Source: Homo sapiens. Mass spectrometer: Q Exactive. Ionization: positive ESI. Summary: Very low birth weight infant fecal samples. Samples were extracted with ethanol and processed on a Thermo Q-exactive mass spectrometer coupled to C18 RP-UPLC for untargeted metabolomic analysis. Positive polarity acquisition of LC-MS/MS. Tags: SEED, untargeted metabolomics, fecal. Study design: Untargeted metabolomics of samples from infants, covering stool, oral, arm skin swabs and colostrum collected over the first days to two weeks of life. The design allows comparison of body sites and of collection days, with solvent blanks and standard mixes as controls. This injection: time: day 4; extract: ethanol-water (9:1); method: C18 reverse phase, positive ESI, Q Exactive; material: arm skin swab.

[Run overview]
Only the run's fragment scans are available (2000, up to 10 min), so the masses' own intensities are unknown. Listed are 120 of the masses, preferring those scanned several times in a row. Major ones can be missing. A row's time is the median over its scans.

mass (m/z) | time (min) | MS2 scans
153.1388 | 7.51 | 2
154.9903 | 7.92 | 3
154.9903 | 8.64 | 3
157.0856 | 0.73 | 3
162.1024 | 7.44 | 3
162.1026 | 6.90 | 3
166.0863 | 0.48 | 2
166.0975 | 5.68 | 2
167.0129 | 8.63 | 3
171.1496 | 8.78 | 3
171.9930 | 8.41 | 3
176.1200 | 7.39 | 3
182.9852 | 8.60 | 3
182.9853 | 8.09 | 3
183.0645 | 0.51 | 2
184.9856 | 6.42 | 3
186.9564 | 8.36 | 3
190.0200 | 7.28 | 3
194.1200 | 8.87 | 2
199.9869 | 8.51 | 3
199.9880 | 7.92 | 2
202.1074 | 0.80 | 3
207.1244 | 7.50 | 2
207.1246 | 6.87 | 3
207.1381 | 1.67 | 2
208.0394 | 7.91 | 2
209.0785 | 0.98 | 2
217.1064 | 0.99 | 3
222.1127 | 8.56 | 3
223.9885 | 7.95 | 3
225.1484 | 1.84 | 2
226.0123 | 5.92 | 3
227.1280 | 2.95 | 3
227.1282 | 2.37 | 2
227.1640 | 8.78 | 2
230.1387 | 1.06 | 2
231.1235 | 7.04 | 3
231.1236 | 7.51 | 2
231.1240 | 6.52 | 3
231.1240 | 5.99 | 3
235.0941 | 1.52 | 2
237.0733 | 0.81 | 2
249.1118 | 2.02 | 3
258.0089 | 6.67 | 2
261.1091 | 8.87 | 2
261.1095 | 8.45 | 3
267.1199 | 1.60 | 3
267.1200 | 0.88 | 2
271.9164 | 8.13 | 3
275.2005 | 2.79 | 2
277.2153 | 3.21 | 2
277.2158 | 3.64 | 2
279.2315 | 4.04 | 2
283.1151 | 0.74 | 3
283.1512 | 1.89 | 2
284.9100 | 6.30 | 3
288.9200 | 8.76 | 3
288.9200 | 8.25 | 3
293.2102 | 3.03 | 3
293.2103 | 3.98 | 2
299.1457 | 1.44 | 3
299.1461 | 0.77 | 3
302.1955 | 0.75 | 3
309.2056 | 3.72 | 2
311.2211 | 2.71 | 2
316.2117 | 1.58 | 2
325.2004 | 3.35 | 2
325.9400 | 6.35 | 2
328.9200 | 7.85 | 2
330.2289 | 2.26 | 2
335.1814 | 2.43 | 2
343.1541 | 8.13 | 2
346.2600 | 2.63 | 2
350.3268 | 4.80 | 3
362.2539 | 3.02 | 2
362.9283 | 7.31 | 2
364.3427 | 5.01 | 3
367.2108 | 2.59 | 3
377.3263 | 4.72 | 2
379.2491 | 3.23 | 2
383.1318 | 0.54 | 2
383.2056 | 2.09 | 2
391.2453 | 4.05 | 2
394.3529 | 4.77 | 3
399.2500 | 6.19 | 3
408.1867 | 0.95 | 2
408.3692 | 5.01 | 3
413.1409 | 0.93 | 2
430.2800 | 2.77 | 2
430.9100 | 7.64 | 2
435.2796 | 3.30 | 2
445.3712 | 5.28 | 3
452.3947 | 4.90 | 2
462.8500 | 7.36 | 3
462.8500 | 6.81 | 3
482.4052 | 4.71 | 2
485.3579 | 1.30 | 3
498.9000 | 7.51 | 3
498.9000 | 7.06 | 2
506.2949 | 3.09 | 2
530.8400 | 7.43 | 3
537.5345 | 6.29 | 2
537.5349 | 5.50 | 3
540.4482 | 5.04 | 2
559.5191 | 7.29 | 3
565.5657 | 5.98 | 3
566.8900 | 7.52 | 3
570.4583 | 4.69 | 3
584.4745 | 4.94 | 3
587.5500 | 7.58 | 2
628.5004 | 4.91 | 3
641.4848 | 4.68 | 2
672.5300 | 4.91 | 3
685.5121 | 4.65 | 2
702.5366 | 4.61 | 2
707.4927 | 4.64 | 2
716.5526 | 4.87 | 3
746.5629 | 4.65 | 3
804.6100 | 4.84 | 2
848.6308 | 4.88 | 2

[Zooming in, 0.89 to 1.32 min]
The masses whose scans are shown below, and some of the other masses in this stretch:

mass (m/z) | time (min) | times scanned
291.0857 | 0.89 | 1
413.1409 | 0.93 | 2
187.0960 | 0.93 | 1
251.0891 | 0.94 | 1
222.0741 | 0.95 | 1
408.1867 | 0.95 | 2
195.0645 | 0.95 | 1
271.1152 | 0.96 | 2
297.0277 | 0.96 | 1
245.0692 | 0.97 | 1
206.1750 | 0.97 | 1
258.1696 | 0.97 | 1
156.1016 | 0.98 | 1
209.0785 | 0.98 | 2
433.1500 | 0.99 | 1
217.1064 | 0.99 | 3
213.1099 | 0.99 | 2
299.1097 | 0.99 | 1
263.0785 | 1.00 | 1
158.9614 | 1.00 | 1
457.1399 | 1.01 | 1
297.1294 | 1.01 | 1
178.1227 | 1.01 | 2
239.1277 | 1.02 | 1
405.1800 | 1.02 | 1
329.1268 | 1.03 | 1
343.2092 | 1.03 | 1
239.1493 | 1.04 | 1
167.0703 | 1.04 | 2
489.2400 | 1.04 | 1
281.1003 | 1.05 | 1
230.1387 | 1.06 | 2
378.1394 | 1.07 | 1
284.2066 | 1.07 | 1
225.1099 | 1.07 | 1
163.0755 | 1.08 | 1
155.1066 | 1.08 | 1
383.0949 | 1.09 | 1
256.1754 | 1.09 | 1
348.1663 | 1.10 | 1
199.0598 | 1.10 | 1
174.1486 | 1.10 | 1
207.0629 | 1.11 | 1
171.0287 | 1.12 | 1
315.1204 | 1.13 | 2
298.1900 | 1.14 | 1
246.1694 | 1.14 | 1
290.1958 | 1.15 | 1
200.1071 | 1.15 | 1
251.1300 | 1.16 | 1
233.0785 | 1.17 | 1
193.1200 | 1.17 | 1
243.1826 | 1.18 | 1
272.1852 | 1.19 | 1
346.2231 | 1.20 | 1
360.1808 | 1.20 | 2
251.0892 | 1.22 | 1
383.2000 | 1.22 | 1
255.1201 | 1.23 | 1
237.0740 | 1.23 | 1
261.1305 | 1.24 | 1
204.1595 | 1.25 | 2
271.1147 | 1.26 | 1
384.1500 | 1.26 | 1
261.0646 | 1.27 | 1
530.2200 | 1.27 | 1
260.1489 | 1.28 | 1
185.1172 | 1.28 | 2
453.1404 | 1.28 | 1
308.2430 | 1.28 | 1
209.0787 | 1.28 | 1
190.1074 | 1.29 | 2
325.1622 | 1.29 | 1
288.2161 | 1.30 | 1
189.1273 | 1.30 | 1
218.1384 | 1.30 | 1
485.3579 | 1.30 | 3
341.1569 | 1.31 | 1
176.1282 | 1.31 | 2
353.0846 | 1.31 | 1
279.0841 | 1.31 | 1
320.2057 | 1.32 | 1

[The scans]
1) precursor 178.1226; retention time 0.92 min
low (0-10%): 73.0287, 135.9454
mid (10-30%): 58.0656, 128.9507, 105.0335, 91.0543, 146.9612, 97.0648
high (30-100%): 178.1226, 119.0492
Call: C11H16NO+; most likely C11H16NO as [M]+. No structure assigned.
Structure candidates for C11H16NO [M]+, most likely first: trimethyl(phenacyl)azanium, C[N+](C)(C)CC(=O)c1ccccc1: 0.50; not listed: 0.50
Annotated peaks: 178.1226 = C11H16NO+ (precursor); 119.0492 = C8H7O+; 105.0335 = C7H5O+; 97.0648 = C6H9O+; 91.0543 = C7H7+; 58.0656 = C3H8N+

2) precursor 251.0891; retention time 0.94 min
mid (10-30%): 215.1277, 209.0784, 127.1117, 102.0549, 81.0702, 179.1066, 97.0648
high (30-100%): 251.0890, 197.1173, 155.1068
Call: Ion formula probably C11H16NaO5+. Another ion of the same compound would help confirm this.
Annotated peaks: 251.0890 = C11H16NaO5+ (precursor); 209.0784 = C9H14NaO4+; 155.1068 = C9H15O2+; 127.1117 = C8H15O+; 97.0648 = C6H9O+; 81.0702 = C6H9+

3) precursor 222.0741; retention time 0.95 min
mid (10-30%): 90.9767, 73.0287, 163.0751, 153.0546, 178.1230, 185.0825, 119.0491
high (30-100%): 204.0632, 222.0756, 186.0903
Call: C9H13NNaO4+; most likely C9H13NO4 as [M+Na]+. No structure assigned. This scan alone may not settle the call.
Annotated peaks: 222.0756 = C9H13NNaO4+ (precursor); 204.0632 = C9H11NNaO3+; 153.0546 = C8H9O3+; 119.0491 = C8H7O+; 73.0287 = C3H5O2+

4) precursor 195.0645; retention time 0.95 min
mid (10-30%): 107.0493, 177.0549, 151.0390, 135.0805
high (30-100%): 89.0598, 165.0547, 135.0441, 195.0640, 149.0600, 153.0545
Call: Ion formula probably C10H11O4+.
Annotated peaks: 195.0640 = C10H11O4+ (precursor); 177.0549 = C10H9O3+; 165.0547 = C9H9O3+; 153.0545 = C8H9O3+; 151.0390 = C8H7O3+; 149.0600 = C9H9O2+; 135.0441 = C8H7O2+; 107.0493 = C7H7O+

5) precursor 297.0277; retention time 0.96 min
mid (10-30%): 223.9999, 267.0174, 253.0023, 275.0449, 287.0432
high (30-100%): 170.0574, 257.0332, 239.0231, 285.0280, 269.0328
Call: Losses from the precursor: CO to 269.0328, CH2O to 267.0174. Formula candidates: C12H10ClN2O5+, score 0.19; C11H10N2O6P+, score 0.08.

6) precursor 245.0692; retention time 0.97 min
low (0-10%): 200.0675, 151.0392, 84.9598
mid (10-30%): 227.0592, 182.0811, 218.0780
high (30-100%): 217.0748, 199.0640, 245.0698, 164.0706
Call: Reads as metal adduct ion.

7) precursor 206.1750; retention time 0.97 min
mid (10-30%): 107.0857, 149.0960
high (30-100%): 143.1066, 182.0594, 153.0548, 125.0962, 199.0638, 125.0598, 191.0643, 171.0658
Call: C10H24NO3+; most likely C10H20O3 as [M+NH4]+. No structure assigned. Some main peaks are unassigned, so the spectrum may be mixed.

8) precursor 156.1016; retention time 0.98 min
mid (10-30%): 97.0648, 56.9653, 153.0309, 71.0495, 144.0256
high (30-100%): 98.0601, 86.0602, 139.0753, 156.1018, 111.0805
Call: C8H14NO2+; most likely C8H13NO2 as [M+H]+. No structure assigned.
Annotated peaks: 156.1018 = C8H14NO2+ (precursor); 139.0753 = C8H11O2+; 111.0805 = C7H11O+; 98.0601 = C5H8NO+; 97.0648 = C6H9O+; 86.0602 = C4H8NO+; 71.0495 = C4H7O+

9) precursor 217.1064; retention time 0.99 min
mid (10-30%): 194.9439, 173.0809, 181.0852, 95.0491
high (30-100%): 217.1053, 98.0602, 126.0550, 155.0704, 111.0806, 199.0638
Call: Losses from the precursor: 2 H2O to 181.0852.

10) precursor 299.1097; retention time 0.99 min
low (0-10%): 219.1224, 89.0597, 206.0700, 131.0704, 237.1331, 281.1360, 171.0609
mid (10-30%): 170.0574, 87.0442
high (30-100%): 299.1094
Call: Fragments with one fitting formula: 89.0597 C4H9O2+, 87.0442 C4H7O2+. Often a marker: 89.0597 (polyethylene glycol unit); isomers are possible. Formula candidates: C12H20NaO7+, score 0.18.

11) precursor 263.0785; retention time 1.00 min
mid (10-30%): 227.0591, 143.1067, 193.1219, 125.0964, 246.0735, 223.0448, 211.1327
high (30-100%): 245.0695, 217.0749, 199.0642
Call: Losses from the precursor: H2O to 245.0695. Formula candidates: C9H16N2O5P+, score 0.49; C10H16ClN2O4+, score 0.29; C14H12N2NaO2+, score 0.13.

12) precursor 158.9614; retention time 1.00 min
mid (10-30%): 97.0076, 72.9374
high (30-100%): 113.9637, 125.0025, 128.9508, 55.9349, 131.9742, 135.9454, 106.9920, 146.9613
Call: Reads as salt cluster ion.

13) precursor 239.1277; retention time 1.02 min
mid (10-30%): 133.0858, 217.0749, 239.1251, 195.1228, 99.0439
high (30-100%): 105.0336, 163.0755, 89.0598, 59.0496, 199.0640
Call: C13H19O4+; most likely C13H18O4 as [M+H]+. No structure assigned.
Structure candidates for C13H18O4 [M+H]+, most likely first: 2-[2-(2-methoxyethoxy)ethoxy]-1-phenylethanone, COCCOCCOCC(=O)c1ccccc1: 0.14; 1-(2-hydroxypropoxy)propan-2-yl benzoate, CC(O)COCC(C)OC(=O)c1ccccc1: 0.09; not listed: 0.77
Annotated peaks: 239.1251 = C13H19O4+ (precursor); 163.0755 = C10H11O2+; 133.0858 = C6H13O3+; 105.0336 = C7H5O+; 99.0439 = C5H7O2+; 89.0598 = C4H9O2+; 59.0496 = C3H7O+

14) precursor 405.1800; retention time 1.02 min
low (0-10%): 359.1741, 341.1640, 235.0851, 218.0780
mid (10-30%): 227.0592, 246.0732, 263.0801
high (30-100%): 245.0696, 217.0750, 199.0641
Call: Formula candidates: C16H29N4O6S+, score 0.11.

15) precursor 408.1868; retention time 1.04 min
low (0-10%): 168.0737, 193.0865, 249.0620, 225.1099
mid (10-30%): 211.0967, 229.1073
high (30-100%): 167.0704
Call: Tentatively COc1cc(CC(O)CO)cc(OC)c1OC1OC(CO)C(O)C(O)C1O or a related isomer (C17H26O10, [M+NH4]+).
Annotated peaks: 229.1073 = C11H17O5+; 211.0967 = C11H15O4+; 193.0865 = C11H13O3+; 167.0704 = C9H11O3+

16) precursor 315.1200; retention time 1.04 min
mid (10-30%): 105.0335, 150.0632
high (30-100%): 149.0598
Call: [M+H]+ of C18H18O5, probably Diethylene glycol dibenzoate, O=C(OCCOCCOC(=O)c1ccccc1)c1ccccc1. This scan alone may not settle the call.
Structure candidates for C18H18O5 [M+H]+, most likely first: Diethylene glycol dibenzoate, O=C(OCCOCCOC(=O)c1ccccc1)c1ccccc1: 0.77; not listed: 0.23
Annotated peaks: 149.0598 = C9H9O2+; 105.0335 = C7H5O+ benzoyl

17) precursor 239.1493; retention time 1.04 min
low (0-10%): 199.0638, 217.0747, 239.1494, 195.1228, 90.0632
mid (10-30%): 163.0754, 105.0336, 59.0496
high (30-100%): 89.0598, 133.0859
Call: Likely pentaethylene glycol, OCCOCCOCCOCCOCCO or a close isomer (C10H22O6, [M+H]+). Class: Organooxygen compounds.
Structure candidates for C10H22O6 [M+H]+, most likely first: pentaethylene glycol, OCCOCCOCCOCCOCCO: 0.45; not listed: 0.55
Annotated peaks: 239.1494 = C10H23O6+ (precursor); 195.1228 = C8H19O5+; 133.0859 = C6H13O3+; 105.0336 = C7H5O+; 89.0598 = C4H9O2+; 59.0496 = C3H7O+

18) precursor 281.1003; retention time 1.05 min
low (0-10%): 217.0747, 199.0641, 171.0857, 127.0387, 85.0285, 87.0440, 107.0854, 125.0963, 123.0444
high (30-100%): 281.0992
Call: Ion formula probably C12H18NaO6+. This scan alone may not settle the call.
Annotated peaks: 281.0992 = C12H18NaO6+ (precursor); 127.0387 = C6H7O3+; 125.0963 = C8H13O+; 123.0444 = C7H7O2+; 107.0854 = C8H11+; 87.0440 = C4H7O2+; 85.0285 = C4H5O2+

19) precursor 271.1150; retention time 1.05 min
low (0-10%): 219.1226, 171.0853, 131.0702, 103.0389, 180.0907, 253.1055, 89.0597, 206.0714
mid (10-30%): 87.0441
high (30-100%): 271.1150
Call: Ion formula probably C11H20NaO6+.
Annotated peaks: 271.1150 = C11H20NaO6+ (precursor); 253.1055 = C11H18NaO5+; 219.1226 = C10H19O5+; 131.0702 = C6H11O3+; 103.0389 = C4H7O3+; 89.0597 = C4H9O2+; 87.0441 = C4H7O2+

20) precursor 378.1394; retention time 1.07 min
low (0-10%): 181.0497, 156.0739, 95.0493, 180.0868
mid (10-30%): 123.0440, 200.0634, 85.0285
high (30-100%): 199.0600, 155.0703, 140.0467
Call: [M+NH4]+ of C15H20O10: Glucosyringic acid, COc1cc(C(=O)O)cc(OC)c1OC1OC(CO)C(O)C(O)C1O, or an isomer much like it. Class: Tannins.
Structure candidates for C15H20O10 [M+NH4]+, most likely first: Glucosyringic acid, COc1cc(C(=O)O)cc(OC)c1OC1OC(CO)C(O)C(O)C1O: 0.40; Benzoic acid + 1O, 2MeO, O-Hex, COc1cc(C(=O)OC2OC(CO)C(O)C(O)C2O)cc(OC)c1O: 0.12; not listed: 0.48
Annotated peaks: 199.0600 = C9H11O5+; 181.0497 = C9H9O4+; 180.0868 = C6H14NO5+; 155.0703 = C8H11O3+; 140.0467 = C7H8O3+•; 123.0440 = C7H7O2+; 95.0493 = C6H7O+; 85.0285 = C4H5O2+

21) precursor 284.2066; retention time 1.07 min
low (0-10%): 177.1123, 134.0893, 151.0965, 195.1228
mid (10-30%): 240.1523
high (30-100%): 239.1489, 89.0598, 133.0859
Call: [M+NH4]+ of C12H26O6; best candidate, uncertain: 3,6,9,12,15-Pentaoxaheptadecan-1-ol, CCOCCOCCOCCOCCOCCO. Class: Organooxygen compounds.
Structure candidates for C12H26O6 [M+NH4]+, most likely first: 3,6,9,12,15-Pentaoxaheptadecan-1-ol, CCOCCOCCOCCOCCOCCO: 0.55; not listed: 0.45
Annotated peaks: 239.1489 = C10H23O6+; 195.1228 = C8H19O5+; 151.0965 = C6H15O4+; 133.0859 = C6H13O3+; 89.0598 = C4H9O2+

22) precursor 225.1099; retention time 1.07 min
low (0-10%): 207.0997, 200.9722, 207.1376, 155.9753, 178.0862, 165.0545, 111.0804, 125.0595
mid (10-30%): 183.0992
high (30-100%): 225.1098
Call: C10H18NaO4+; most likely C10H18O4 as [M+Na]+. No structure assigned. This scan alone may not settle the call.
Annotated peaks: 225.1098 = C10H18NaO4+ (precursor); 207.0997 = C10H16NaO3+; 183.0992 = C8H16NaO3+; 125.0595 = C7H9O2+; 111.0804 = C7H11O+

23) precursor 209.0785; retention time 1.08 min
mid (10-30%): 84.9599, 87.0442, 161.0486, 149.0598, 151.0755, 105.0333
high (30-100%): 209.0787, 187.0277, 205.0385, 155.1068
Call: Ion formula C9H14NaO4+; adduct and structure open. Another ion of the same compound would help confirm this. Some main peaks are unassigned, so the spectrum may be mixed.

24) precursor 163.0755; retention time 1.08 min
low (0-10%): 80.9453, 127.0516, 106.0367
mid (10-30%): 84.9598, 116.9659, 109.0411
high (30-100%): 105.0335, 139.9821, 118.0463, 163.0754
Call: Ion formula C10H11O2+; adduct and structure open.

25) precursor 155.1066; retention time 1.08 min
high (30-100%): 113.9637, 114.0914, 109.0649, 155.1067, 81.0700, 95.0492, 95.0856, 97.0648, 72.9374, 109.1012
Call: C9H15O2+; most likely C9H14O2 as [M+H]+. No structure assigned.
Annotated peaks: 155.1067 = C9H15O2+ (precursor); 109.1012 = C8H13+; 109.0649 = C7H9O+; 97.0648 = C6H9O+; 95.0856 = C7H11+; 95.0492 = C6H7O+; 81.0700 = C6H9+

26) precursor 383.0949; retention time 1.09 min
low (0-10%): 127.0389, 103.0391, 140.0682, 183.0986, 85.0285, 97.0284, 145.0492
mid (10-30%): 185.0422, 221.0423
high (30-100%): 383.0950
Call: Appears at about the same time as scan 20, and the two masses fit one molecule, C15H20O10, as [M+NH4]+ there and [M+Na]+ here. Without that clue: Likely Benzoic acid + 1O, 2MeO, O-Hex, COc1cc(C(=O)OC2OC(CO)C(O)C(O)C2O)cc(OC)c1O or a close isomer (C15H20O10, [M+Na]+). Class: Tannins.
Structure candidates for C15H20O10 [M+Na]+, most likely first: Benzoic acid + 1O, 2MeO, O-Hex, COc1cc(C(=O)OC2OC(CO)C(O)C(O)C2O)cc(OC)c1O: 0.13; Glucosyringic acid, COc1cc(C(=O)O)cc(OC)c1OC1OC(CO)C(O)C(O)C1O: 0.04; not listed: 0.83
Annotated peaks: 383.0950 = C15H20NaO10+ (precursor); 221.0423 = C9H10NaO5+; 185.0422 = C6H10NaO5+; 183.0986 = C8H16NaO3+; 145.0492 = C6H9O4+; 127.0389 = C6H7O3+; 103.0391 = C4H7O3+; 97.0284 = C5H5O2+; 85.0285 = C4H5O2+

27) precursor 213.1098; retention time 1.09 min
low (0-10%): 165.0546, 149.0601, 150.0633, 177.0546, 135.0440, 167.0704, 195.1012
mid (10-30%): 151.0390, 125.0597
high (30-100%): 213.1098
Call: Ion formula probably C9H18NaO4+. The call may need more than this one scan.

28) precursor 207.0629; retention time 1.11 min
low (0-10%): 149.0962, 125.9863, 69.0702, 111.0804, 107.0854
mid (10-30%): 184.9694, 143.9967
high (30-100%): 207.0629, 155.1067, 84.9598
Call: Ion formula C9H12NaO4+; adduct and structure open. Another ion of the same compound would help confirm this. Some main peaks are unassigned, so the spectrum may be mixed.

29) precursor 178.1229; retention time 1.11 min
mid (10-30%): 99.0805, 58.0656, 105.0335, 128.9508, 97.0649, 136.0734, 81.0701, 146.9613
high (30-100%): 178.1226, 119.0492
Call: Tentatively trimethyl(phenacyl)azanium, C[N+](C)(C)CC(=O)c1ccccc1 or a related isomer (C11H16NO, [M]+).
Structure candidates for C11H16NO [M]+, most likely first: trimethyl(phenacyl)azanium, C[N+](C)(C)CC(=O)c1ccccc1: 0.48; not listed: 0.52
Annotated peaks: 178.1226 = C11H16NO+ (precursor); 119.0492 = C8H7O+; 105.0335 = C7H5O+; 99.0805 = C6H11O+; 97.0649 = C6H9O+; 81.0701 = C6H9+; 58.0656 = C3H8N+

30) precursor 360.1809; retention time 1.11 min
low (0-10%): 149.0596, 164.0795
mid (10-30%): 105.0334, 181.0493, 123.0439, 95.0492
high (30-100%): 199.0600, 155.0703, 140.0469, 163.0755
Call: Ion formula probably C20H26NO5+.
Structure candidates for C20H22O5 [M+NH4]+, most likely first: Di(propylene glycol) dibenzoate, CC(COCC(C)OC(=O)c1ccccc1)OC(=O)c1ccccc1: 0.32; 2-(2-benzoyloxypropoxy)propyl benzoate, CC(COC(=O)c1ccccc1)OCC(C)OC(=O)c1ccccc1: 0.10; 3-(3-benzoyloxypropoxy)propyl benzoate, O=C(OCCCOCCCOC(=O)c1ccccc1)c1ccccc1: 0.09; 2-(1-benzoyloxypropan-2-yloxy)propyl benzoate, CC(COC(=O)c1ccccc1)OC(C)COC(=O)c1ccccc1: 0.04; not listed: 0.45
Annotated peaks: 199.0600 = C9H11O5+; 181.0493 = C9H9O4+; 163.0755 = C10H11O2+; 155.0703 = C8H11O3+; 149.0596 = C9H9O2+; 140.0469 = C7H8O3+•; 123.0439 = C7H7O2+; 105.0334 = C7H5O+; 95.0492 = C6H7O+

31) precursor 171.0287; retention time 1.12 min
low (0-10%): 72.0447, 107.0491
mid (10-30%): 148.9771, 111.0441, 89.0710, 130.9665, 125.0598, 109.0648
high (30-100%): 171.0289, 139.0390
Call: Ion formula probably C7H7O5+. This scan alone may not settle the call.

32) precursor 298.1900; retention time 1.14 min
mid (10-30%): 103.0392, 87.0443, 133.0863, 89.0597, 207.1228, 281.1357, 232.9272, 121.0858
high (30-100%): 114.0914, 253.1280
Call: Fragments with one fitting formula: 121.0858 C5H13O3+, 89.0597 C4H9O2+, 87.0443 C4H7O2+. Often a marker: 89.0597 (polyethylene glycol unit); isomers are possible.

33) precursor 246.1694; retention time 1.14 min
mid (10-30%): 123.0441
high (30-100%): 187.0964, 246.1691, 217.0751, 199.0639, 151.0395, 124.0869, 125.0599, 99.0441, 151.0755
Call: C12H24NO4+; most likely C12H24NO4 as [M]+. No structure assigned.
Structure candidates for C12H24NO4 [M]+, most likely first: 2-(6-carboxyhexanoyloxy)ethyl-trimethylazanium, C[N+](C)(C)CCOC(=O)CCCCCC(=O)O (in silico): 0.12; not listed: 0.88
Annotated peaks: 246.1691 = C12H24NO4+ (precursor); 187.0964 = C9H15O4+; 151.0755 = C9H11O2+; 125.0599 = C7H9O2+; 123.0441 = C7H7O2+; 99.0441 = C5H7O2+

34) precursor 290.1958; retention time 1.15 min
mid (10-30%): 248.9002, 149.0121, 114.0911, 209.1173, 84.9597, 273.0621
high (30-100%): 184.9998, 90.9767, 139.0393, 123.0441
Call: Ion formula probably C14H28NO5+. This scan alone may not settle the call. Some main peaks are unassigned, so the spectrum may be mixed.

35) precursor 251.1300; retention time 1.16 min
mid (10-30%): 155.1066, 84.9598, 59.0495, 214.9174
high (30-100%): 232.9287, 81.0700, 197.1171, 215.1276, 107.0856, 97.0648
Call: Fragments with one fitting formula: 107.0856 C8H11+, 81.0700 C6H9+, 59.0495 C3H7O+.

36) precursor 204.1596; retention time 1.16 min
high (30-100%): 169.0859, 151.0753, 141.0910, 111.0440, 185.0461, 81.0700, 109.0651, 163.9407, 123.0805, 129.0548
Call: Ion formula probably C10H22NO3+. Some main peaks are unassigned, so the spectrum may be mixed.

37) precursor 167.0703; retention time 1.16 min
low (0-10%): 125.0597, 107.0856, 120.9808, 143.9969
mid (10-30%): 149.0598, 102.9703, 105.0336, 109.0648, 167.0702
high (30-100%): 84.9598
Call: Ion formula C9H11O3+; adduct and structure open. Some main peaks are unassigned, so the spectrum may be mixed.

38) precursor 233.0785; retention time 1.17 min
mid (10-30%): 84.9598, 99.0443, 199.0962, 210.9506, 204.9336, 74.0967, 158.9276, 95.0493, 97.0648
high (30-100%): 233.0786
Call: Ion formula probably C11H14NaO4+. This scan alone may not settle the call.

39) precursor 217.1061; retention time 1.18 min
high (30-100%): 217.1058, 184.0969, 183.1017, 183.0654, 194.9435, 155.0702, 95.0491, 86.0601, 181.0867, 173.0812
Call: Ion formula probably C10H17O5+. This scan alone may not settle the call.
Annotated peaks: 217.1058 = C10H17O5+ (precursor); 183.0654 = C9H11O4+; 181.0867 = C10H13O3+; 173.0812 = C8H13O4+; 155.0702 = C8H11O3+; 95.0491 = C6H7O+

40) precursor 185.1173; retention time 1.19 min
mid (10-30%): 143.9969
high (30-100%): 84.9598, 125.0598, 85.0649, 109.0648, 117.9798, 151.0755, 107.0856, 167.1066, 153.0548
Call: C10H17O3+; most likely C10H16O3 as [M+H]+. No structure assigned.
Annotated peaks: 167.1066 = C10H15O2+; 151.0755 = C9H11O2+; 125.0598 = C7H9O2+; 109.0648 = C7H9O+; 107.0856 = C8H11+; 85.0649 = C5H9O+

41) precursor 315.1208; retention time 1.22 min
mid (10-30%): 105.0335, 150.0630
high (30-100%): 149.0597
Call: [M+H]+ of C18H18O5, probably Diethylene glycol dibenzoate, O=C(OCCOCCOC(=O)c1ccccc1)c1ccccc1.
Structure candidates for C18H18O5 [M+H]+, most likely first: Diethylene glycol dibenzoate, O=C(OCCOCCOC(=O)c1ccccc1)c1ccccc1: 0.84; not listed: 0.16
Annotated peaks: 149.0597 = C9H9O2+; 105.0335 = C7H5O+ benzoyl

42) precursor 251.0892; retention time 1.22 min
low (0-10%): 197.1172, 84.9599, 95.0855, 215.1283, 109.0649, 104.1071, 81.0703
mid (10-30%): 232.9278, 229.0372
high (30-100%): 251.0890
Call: Ion formula probably C11H16NaO5+. This scan alone may not settle the call.

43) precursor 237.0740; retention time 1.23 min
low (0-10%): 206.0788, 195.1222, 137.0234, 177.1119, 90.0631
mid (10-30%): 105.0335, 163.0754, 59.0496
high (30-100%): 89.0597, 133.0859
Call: Ion formula probably C10H14NaO5+.
Annotated peaks: 163.0754 = C10H11O2+; 137.0234 = C7H5O3+; 133.0859 = C6H13O3+; 105.0335 = C7H5O+; 89.0597 = C4H9O2+; 59.0496 = C3H7O+

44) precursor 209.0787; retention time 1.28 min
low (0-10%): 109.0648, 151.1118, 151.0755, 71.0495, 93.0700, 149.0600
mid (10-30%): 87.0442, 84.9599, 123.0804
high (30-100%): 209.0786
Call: C9H14NaO4+; most likely C9H14O4 as [M+Na]+. No structure assigned. Another ion of the same compound would help confirm this.
Annotated peaks: 209.0786 = C9H14NaO4+ (precursor); 151.0755 = C9H11O2+; 149.0600 = C9H9O2+; 123.0804 = C8H11O+; 109.0648 = C7H9O+; 93.0700 = C7H9+; 87.0442 = C4H7O2+; 71.0495 = C4H7O+

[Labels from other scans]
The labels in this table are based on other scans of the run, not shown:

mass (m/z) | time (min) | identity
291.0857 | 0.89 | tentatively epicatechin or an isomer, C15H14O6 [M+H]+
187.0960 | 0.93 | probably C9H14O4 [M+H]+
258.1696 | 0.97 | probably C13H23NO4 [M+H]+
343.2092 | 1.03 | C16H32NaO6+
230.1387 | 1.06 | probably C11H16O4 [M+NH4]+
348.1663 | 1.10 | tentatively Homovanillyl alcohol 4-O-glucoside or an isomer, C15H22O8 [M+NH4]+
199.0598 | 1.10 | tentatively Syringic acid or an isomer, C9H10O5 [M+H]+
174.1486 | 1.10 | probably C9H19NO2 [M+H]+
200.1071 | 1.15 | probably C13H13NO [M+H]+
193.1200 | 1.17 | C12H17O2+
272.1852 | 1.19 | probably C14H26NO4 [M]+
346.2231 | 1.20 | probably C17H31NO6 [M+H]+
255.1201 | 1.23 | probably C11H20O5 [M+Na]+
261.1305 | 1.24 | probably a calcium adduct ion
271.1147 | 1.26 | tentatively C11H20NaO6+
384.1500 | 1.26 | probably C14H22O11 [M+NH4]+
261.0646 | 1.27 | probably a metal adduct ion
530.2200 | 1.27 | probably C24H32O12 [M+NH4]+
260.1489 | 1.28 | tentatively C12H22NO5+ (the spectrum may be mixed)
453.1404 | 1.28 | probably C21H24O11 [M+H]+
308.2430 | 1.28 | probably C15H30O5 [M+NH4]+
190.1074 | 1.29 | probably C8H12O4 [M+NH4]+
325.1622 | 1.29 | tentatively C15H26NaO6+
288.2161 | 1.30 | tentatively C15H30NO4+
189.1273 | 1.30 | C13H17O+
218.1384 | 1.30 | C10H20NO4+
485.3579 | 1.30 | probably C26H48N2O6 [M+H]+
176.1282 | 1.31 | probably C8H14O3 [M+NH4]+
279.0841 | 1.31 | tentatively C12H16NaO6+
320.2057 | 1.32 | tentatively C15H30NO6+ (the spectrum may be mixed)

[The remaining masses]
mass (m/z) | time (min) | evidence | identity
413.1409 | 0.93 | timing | probably [M+Na]+ of the molecule that gives 408.1867 (tentatively COc1cc(CC(O)CO)cc(OC)c1OC1OC(CO)C(O)C(O)C1O or an isomer)
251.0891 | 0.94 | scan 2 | tentatively C11H16NaO5+
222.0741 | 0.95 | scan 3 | probably C9H13NO4 [M+Na]+
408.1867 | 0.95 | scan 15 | tentatively COc1cc(CC(O)CO)cc(OC)c1OC1OC(CO)C(O)C(O)C1O or an isomer, C17H26O10 [M+NH4]+
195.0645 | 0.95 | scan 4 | tentatively C10H11O4+
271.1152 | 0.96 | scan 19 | tentatively C11H20NaO6+
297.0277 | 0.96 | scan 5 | not assigned
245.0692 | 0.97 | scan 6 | probably a metal adduct ion
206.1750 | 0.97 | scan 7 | probably C10H20O3 [M+NH4]+ (the spectrum may be mixed)
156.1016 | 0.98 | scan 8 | probably C8H13NO2 [M+H]+
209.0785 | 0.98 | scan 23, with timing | probably [M+Na]+ of the molecule that gives 187.0960 (C9H14O4)
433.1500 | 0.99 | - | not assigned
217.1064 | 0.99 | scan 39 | tentatively C10H17O5+
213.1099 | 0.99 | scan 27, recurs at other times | tentatively C9H18NaO4+ (perhaps background, or a peak's tail)
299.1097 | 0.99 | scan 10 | not assigned
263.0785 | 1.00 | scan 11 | not assigned
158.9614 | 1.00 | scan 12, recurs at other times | probably a salt cluster ion (perhaps background, or a peak's tail)
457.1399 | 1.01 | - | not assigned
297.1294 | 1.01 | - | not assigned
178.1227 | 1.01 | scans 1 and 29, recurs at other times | tentatively trimethyl(phenacyl)azanium or an isomer, C11H16NO [M]+ (perhaps background, or a peak's tail)
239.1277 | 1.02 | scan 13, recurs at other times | probably C13H18O4 [M+H]+ (perhaps background, or a peak's tail)
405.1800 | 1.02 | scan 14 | not assigned
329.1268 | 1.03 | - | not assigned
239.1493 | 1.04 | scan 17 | likely pentaethylene glycol or an isomer, C10H22O6 [M+H]+, usually a lab contaminant
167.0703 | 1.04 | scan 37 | probably C9H11O3+ (the spectrum may be mixed)
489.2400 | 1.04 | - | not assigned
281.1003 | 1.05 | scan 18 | tentatively C12H18NaO6+
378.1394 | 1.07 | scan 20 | Glucosyringic acid or an isomer, C15H20O10 [M+NH4]+
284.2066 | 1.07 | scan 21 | tentatively 3,6,9,12,15-Pentaoxaheptadecan-1-ol, C12H26O6 [M+NH4]+, usually a lab contaminant
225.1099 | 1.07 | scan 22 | probably C10H18O4 [M+Na]+
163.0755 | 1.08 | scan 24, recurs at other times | probably C10H11O2+ (perhaps background, or a peak's tail)
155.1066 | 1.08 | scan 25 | probably C9H14O2 [M+H]+
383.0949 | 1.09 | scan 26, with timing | likely Benzoic acid + 1O, 2MeO, O-Hex or an isomer, C15H20O10 [M+Na]+, though it may just be [M+Na]+ of the molecule that gives 378.1394 (Glucosyringic acid or an isomer)
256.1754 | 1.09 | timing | probably [M+NH4]+ of the molecule that gives 239.1493 (likely pentaethylene glycol or an isomer), usually a lab contaminant
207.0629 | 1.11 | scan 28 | probably C9H12NaO4+ (the spectrum may be mixed)
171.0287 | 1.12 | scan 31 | tentatively C7H7O5+
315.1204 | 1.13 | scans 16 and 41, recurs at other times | likely Diethylene glycol dibenzoate, C18H18O5 [M+H]+, usually a lab contaminant (perhaps background, or a peak's tail)
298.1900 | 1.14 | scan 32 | not assigned
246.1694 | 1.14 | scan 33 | probably C12H24NO4 [M]+
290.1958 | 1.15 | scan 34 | tentatively C14H28NO5+ (the spectrum may be mixed)
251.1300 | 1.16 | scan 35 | not assigned
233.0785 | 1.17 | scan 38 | tentatively C11H14NaO4+
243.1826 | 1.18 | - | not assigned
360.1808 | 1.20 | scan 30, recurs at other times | tentatively C20H26NO5+ (perhaps background, or a peak's tail)
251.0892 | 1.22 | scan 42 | tentatively C11H16NaO5+
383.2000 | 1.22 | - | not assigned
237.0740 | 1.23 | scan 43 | tentatively C10H14NaO5+
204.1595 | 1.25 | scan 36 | tentatively C10H22NO3+ (the spectrum may be mixed)
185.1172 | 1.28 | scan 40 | probably C10H16O3 [M+H]+
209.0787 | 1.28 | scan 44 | probably C9H14O4 [M+Na]+
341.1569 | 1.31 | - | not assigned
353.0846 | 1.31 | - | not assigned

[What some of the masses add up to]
- At 0.93 min, 2 masses probably come from one molecule, C9H14O4: 187.0960 [M+H]+ and 209.0785 [M+Na]+.
- At 0.95 min, 2 masses probably come from one molecule, tentatively COc1cc(CC(O)CO)cc(OC)c1OC1OC(CO)C(O)C(O)C1O or an isomer (C17H26O10): 408.1867 [M+NH4]+ and 413.1409 [M+Na]+.
- At 1.04 min, 2 masses probably come from one molecule, likely pentaethylene glycol or an isomer (C10H22O6), usually a lab contaminant: 239.1493 [M+H]+ and 256.1754 [M+NH4]+.